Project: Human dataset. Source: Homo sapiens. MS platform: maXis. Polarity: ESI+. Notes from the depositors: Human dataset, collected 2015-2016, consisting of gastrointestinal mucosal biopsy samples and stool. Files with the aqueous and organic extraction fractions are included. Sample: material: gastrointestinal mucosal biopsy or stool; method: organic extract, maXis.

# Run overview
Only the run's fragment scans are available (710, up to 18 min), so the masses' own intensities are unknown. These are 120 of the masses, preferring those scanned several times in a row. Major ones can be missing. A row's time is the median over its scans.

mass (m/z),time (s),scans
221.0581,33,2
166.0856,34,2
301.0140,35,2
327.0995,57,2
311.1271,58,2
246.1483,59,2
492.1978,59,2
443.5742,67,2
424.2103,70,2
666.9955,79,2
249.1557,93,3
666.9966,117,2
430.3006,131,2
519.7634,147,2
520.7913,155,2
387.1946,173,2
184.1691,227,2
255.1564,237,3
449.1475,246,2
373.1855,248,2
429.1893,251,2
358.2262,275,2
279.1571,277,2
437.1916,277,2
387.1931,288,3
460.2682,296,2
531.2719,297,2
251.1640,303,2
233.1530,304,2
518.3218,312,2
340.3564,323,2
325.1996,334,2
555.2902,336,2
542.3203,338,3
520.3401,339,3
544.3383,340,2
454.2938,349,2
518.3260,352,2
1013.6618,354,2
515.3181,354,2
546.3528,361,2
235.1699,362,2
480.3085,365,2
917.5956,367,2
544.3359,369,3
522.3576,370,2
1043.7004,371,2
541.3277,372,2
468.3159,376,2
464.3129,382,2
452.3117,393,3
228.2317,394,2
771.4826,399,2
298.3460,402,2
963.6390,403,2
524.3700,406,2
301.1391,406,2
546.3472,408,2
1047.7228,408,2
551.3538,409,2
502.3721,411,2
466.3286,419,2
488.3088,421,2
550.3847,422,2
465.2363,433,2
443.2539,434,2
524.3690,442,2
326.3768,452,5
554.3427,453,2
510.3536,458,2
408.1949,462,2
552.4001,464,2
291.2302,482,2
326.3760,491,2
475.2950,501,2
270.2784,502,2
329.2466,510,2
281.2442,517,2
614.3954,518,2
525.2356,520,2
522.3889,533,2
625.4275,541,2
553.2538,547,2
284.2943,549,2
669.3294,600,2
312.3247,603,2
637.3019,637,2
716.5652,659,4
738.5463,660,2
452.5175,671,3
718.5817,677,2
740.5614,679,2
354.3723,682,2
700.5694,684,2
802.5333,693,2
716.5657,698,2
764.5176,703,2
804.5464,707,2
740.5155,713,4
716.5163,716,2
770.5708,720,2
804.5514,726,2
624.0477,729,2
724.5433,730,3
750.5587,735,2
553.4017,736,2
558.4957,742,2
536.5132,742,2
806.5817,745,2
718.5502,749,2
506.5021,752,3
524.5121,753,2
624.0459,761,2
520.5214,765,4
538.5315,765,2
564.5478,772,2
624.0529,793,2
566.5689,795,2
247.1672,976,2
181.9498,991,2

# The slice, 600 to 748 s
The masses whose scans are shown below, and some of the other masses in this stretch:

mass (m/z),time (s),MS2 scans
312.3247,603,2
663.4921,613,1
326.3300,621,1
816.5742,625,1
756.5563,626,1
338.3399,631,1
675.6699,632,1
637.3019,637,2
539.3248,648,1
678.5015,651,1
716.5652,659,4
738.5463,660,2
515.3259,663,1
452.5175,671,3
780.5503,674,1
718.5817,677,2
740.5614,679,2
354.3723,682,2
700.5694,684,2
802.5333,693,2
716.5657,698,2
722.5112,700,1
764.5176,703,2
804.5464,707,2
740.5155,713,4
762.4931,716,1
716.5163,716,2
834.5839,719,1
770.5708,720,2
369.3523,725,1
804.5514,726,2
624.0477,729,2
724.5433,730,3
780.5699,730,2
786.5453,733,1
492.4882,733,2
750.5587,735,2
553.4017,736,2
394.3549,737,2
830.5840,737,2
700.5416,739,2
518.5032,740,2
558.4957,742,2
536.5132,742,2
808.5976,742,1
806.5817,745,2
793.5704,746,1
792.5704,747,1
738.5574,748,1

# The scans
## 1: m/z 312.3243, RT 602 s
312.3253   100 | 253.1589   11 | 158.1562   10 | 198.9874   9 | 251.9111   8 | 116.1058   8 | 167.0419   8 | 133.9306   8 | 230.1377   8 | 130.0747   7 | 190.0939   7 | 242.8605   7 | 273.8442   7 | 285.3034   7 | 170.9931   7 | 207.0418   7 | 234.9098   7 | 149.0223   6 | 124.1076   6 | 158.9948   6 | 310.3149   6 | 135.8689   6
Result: Ion formula probably C20H42NO+. A better scan would help confirm this.

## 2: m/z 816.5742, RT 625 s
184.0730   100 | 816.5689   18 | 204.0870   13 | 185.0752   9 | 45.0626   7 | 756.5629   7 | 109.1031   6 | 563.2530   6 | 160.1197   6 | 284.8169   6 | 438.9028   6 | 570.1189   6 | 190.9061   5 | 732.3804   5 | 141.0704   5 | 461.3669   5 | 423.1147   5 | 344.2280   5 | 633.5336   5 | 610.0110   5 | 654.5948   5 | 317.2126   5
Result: A weak lead: PC 36:3;O2, C44H82NO10P, [M+H]+.
Assigned peaks:
  m/z 816.5689 precursor
  m/z 654.5948 C40H81NO3P+ (loss of C4H2O7)
  m/z 633.5336 C40H74O3P+ (loss of C4H9NO7)
  m/z 204.0870 C8H14NO5+
  m/z 184.0730 C5H15NO4P+
  m/z 141.0704 C11H9+

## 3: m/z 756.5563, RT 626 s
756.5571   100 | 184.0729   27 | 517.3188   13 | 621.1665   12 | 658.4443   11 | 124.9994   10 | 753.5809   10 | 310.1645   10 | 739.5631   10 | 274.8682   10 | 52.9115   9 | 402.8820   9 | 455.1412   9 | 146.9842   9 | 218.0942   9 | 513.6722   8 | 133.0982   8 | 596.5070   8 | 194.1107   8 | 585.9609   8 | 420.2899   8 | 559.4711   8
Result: Ion formula probably C42H79NO8P+. A better scan would help confirm this.

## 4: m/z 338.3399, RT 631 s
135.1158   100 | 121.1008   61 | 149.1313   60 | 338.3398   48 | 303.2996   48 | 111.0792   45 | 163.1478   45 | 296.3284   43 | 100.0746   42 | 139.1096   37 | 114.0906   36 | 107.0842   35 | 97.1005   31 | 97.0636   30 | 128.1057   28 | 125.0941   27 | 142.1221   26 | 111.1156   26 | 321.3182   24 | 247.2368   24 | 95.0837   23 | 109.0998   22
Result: Ion formula C22H44NO+; adduct and structure open.
Assigned peaks:
  m/z 338.3398 precursor
  m/z 296.3284 C20H42N+ (loss of C2H2O)
  m/z 163.1478 C12H19+
  m/z 149.1313 C11H17+
  m/z 142.1221 C8H16NO+ (loss of C14H28)
  m/z 135.1158 C10H15+
  m/z 128.1057 C7H14NO+
  m/z 121.1008 C9H13+
  m/z 114.0906 C6H12NO+
  m/z 111.1156 C8H15+
  m/z 111.0792 C7H11O+
  m/z 109.0998 C8H13+
  m/z 107.0842 C8H11+
  m/z 100.0746 C5H10NO+
  m/z 97.1005 C7H13+
  m/z 97.0636 C6H9O+

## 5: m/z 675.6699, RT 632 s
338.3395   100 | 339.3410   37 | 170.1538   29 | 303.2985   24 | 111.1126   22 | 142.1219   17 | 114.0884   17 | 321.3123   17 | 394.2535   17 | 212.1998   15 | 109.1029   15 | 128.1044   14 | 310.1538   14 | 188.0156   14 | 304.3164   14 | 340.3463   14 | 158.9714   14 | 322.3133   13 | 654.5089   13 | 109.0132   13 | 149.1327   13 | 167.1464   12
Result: Ion formula probably C44H87N2O2+. A better scan would help confirm this.

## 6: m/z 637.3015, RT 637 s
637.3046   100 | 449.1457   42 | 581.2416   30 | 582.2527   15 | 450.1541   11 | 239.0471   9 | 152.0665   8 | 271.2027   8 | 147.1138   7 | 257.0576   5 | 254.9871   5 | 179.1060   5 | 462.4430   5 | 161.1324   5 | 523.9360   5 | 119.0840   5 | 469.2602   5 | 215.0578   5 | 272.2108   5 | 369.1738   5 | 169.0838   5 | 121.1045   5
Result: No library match. No confident formula. Precursor loses C4H8 to 581.2416. Low-mass fragments fit 161.1324 C12H17+.

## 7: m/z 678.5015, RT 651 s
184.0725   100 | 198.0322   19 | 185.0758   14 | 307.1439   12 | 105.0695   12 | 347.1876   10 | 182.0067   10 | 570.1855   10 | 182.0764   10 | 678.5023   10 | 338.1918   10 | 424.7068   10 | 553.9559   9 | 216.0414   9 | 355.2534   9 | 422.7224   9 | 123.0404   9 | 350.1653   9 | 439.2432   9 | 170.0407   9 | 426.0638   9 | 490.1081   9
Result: Level 3: PC 28:0 | C36H72NO8P | [M+H]+.
Assigned peaks:
  m/z 678.5023 precursor
  m/z 439.2432 C20H40O8P+
  m/z 307.1439 C17H24O3P+
  m/z 216.0414 C8H11NO4P+
  m/z 184.0725 C5H15NO4P+
  m/z 182.0067 C7H4NO5+
  m/z 105.0695 C8H9+

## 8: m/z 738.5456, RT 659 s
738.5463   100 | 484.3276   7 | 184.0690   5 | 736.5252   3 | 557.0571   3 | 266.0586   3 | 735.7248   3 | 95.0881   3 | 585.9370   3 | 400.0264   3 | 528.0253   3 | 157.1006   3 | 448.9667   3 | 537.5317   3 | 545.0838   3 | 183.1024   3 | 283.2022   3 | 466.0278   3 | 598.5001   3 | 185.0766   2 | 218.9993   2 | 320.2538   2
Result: Ion formula probably C42H77NO7P+. A better scan would help confirm this.

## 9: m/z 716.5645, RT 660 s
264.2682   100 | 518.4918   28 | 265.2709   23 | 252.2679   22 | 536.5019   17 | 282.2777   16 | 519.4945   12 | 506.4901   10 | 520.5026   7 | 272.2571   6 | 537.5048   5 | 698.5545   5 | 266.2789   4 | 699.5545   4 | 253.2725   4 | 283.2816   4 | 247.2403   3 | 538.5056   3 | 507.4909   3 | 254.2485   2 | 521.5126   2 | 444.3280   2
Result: A weak lead: HexCer 34:1;O3, C40H77NO9, [M+H]+.
Assigned peaks:
  m/z 698.5545 C40H76NO8+ (loss of H2O)
  m/z 536.5019 C34H66NO3+ (loss of C6H12O6)
  m/z 518.4918 C34H64NO2+ (loss of C6H14O7)
  m/z 506.4901 C33H64NO2+
  m/z 282.2777 C18H36NO+
  m/z 272.2571 C16H34NO2+
  m/z 264.2682 C18H34N+
  m/z 252.2679 C17H34N+

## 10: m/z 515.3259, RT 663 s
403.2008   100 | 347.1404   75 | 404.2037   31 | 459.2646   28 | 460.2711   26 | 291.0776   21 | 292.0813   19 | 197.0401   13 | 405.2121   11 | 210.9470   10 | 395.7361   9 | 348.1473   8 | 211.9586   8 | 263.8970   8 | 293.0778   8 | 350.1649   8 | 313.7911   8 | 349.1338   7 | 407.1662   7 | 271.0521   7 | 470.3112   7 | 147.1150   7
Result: Likely formula C31H47O4P ([M+H]+, ion C31H48O4P+).
Assigned peaks:
  m/z 459.2646 C27H40O4P+ (loss of C4H8)
  m/z 403.2008 C23H32O4P+ (loss of C8H16)
  m/z 347.1404 C19H24O4P+ (loss of C12H24)
  m/z 291.0776 C15H16O4P+
  m/z 147.1150 C11H15+
Chance of each structure for C31H47O4P [M+H]+:
  6% CC(=O)CP(=O)(Oc1ccc(C(C)(C)C)cc1C(C)(C)C)Oc1ccc(C(C)(C)C)cc1C(C)(C)C (in silico)
  6% CC(C)(C)c1cc2c(c(C(C)(C)C)c1)OP(=O)(O)Oc1c(cc(C(C)(C)C)cc1C(C)(C)C)CCC2
  88% something else

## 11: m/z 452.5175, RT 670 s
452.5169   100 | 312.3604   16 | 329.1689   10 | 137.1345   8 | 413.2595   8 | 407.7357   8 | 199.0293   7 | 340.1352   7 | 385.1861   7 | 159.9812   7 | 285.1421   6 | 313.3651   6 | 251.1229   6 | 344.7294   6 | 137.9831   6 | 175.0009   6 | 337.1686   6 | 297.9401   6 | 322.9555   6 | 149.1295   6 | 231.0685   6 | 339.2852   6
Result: Ion formula probably C31H66N+.

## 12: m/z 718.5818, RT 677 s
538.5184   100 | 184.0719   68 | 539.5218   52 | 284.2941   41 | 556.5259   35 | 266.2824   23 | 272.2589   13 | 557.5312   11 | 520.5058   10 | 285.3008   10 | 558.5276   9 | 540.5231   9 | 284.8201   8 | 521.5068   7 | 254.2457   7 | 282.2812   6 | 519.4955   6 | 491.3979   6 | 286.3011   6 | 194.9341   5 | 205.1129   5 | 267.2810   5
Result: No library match. Formula candidates: C39H81N3O6P+ 0.09. Precursor loses C6H10O5 to 556.5259, C6H12O6 to 538.5184.

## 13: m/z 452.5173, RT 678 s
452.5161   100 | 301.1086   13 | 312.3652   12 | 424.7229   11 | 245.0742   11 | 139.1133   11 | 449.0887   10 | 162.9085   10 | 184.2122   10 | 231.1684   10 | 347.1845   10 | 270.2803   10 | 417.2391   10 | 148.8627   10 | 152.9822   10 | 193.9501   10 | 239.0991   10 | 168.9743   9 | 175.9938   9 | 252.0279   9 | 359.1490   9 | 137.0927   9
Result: Ion formula probably C31H66N+. A better scan would help confirm this.

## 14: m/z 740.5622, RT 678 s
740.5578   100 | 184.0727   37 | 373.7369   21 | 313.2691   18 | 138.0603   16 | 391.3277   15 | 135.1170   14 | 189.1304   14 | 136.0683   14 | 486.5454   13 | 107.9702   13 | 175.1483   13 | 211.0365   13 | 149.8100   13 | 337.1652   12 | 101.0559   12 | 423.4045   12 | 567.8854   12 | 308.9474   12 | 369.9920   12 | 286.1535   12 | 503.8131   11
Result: Ion formula probably C42H79NO7P+. A better scan would help confirm this.

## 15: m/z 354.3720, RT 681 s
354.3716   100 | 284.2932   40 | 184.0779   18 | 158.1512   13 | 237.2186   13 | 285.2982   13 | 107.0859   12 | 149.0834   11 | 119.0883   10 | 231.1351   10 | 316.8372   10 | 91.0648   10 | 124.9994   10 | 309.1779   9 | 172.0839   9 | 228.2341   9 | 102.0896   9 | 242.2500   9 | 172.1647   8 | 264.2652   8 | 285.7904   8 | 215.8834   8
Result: Ion formula probably C23H48NO+.

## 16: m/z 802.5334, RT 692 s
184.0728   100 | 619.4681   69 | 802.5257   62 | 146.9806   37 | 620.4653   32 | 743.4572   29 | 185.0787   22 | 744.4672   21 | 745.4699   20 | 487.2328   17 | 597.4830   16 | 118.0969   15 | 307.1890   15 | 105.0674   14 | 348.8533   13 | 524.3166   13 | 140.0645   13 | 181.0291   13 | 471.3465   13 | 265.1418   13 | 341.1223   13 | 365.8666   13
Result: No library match. No confident formula. Precursor loses C3H9N to 743.4572. Low-mass fragments fit 118.0969 C4H12N3O+.

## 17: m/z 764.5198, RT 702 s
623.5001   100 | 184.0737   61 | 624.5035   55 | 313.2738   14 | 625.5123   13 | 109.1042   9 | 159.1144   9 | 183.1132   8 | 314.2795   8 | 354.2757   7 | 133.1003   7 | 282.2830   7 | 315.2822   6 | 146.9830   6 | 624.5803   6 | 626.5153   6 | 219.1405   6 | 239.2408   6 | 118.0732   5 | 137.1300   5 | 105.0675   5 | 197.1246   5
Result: Ion formula C43H75NO8P+; adduct and structure open. Class: Glycerophospholipids.
Assigned peaks:
  m/z 313.2738 C19H37O3+
  m/z 183.1132 C7H20O3P+
  m/z 146.9830 C4H4O4P+
  m/z 133.1003 C10H13+

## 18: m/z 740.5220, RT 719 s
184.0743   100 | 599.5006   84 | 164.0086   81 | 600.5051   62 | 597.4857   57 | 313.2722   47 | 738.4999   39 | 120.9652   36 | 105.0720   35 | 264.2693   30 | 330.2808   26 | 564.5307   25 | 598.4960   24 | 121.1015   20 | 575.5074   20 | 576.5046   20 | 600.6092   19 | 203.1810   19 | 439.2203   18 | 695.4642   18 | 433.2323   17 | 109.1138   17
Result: Ion formula probably C41H75NO8P+.
Assigned peaks:
  m/z 695.4642 C39H68O8P+ (loss of C2H7N)
  m/z 600.5051 C35H71NO4P+ (loss of C6H4O4)
  m/z 599.5006 C39H67O4+ (loss of C2H8NO4P)
  m/z 598.4960 C35H69NO4P+ (loss of C6H6O4)
  m/z 564.5307 C36H70NO3+ (loss of C5H5O5P)
  m/z 439.2203 C23H36O6P+
  m/z 433.2323 C21H38O7P+
  m/z 330.2808 C22H36NO+
  m/z 313.2722 C19H37O3+
  m/z 264.2693 C18H34N+
  m/z 121.1015 C9H13+

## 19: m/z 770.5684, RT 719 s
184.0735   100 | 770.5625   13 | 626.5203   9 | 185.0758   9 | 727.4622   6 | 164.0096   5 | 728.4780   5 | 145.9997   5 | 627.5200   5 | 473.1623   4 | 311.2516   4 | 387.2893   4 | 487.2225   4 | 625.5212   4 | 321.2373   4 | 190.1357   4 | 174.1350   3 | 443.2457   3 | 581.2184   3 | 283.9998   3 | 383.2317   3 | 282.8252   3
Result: Ion formula probably C43H81NO8P+.
Assigned peaks:
  m/z 770.5625 precursor
  m/z 626.5203 C37H73NO4P+ (loss of C6H8O4)
  m/z 387.2893 C25H39O3+
  m/z 184.0735 C5H15NO4P+
  m/z 164.0096 C4H7NO4P+
  m/z 145.9997 C4H5NO3P+

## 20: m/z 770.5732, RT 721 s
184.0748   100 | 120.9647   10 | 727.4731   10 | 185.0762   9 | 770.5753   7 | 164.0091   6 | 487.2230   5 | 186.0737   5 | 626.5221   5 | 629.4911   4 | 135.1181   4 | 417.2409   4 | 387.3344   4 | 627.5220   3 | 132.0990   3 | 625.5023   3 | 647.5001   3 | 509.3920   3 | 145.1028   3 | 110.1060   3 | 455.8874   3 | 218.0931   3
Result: Ion formula probably C43H81NO8P+.
Assigned peaks:
  m/z 770.5753 precursor
  m/z 626.5221 C37H73NO4P+ (loss of C6H8O4)
  m/z 184.0748 C12H10NO+
  m/z 164.0091 C4H7NO4P+

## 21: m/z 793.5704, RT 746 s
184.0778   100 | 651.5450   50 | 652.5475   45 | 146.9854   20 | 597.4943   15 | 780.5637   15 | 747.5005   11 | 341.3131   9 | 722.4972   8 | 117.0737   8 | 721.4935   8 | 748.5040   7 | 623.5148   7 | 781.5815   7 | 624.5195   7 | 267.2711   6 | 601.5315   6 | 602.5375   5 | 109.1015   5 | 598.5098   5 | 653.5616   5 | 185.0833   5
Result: Ion formula probably C46H82O8P+. This ion alone may not settle the call.

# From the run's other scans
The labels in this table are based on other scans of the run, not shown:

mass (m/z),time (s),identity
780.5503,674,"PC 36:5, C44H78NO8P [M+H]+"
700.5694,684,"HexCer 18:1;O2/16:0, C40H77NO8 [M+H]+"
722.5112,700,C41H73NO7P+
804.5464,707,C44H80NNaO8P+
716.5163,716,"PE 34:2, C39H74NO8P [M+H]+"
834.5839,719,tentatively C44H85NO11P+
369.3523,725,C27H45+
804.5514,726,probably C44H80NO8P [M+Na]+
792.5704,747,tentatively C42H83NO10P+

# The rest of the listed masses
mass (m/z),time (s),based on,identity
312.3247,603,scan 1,tentatively C20H42NO+
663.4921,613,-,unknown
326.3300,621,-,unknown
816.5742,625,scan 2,"tentatively PC 36:3;O2, C44H82NO10P [M+H]+"
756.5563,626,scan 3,tentatively C42H79NO8P+
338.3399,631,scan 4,C22H44NO+
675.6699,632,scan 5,tentatively C44H87N2O2+
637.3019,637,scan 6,unknown
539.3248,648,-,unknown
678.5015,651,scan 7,"PC 28:0, C36H72NO8P [M+H]+"
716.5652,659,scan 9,"tentatively HexCer 34:1;O3, C40H77NO9 [M+H]+"
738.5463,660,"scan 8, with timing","tentatively C42H77NO7P+, though it may just be [M+Na]+ of the molecule that gives 716.5652 (tentatively HexCer 34:1;O3)"
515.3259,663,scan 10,probably C31H47O4P [M+H]+
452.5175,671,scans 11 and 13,tentatively C31H66N+
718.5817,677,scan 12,unknown
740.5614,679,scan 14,tentatively C42H79NO7P+
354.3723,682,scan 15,tentatively C23H48NO+
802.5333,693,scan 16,unknown
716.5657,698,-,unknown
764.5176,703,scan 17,C43H75NO8P+
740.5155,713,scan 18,tentatively C41H75NO8P+
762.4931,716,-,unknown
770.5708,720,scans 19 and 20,tentatively C43H81NO8P+
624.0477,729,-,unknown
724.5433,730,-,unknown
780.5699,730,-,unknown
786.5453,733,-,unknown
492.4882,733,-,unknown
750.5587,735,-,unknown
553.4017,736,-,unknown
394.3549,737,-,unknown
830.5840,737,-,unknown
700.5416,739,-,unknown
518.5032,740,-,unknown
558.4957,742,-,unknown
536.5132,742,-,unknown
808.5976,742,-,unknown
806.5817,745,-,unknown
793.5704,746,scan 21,tentatively C46H82O8P+
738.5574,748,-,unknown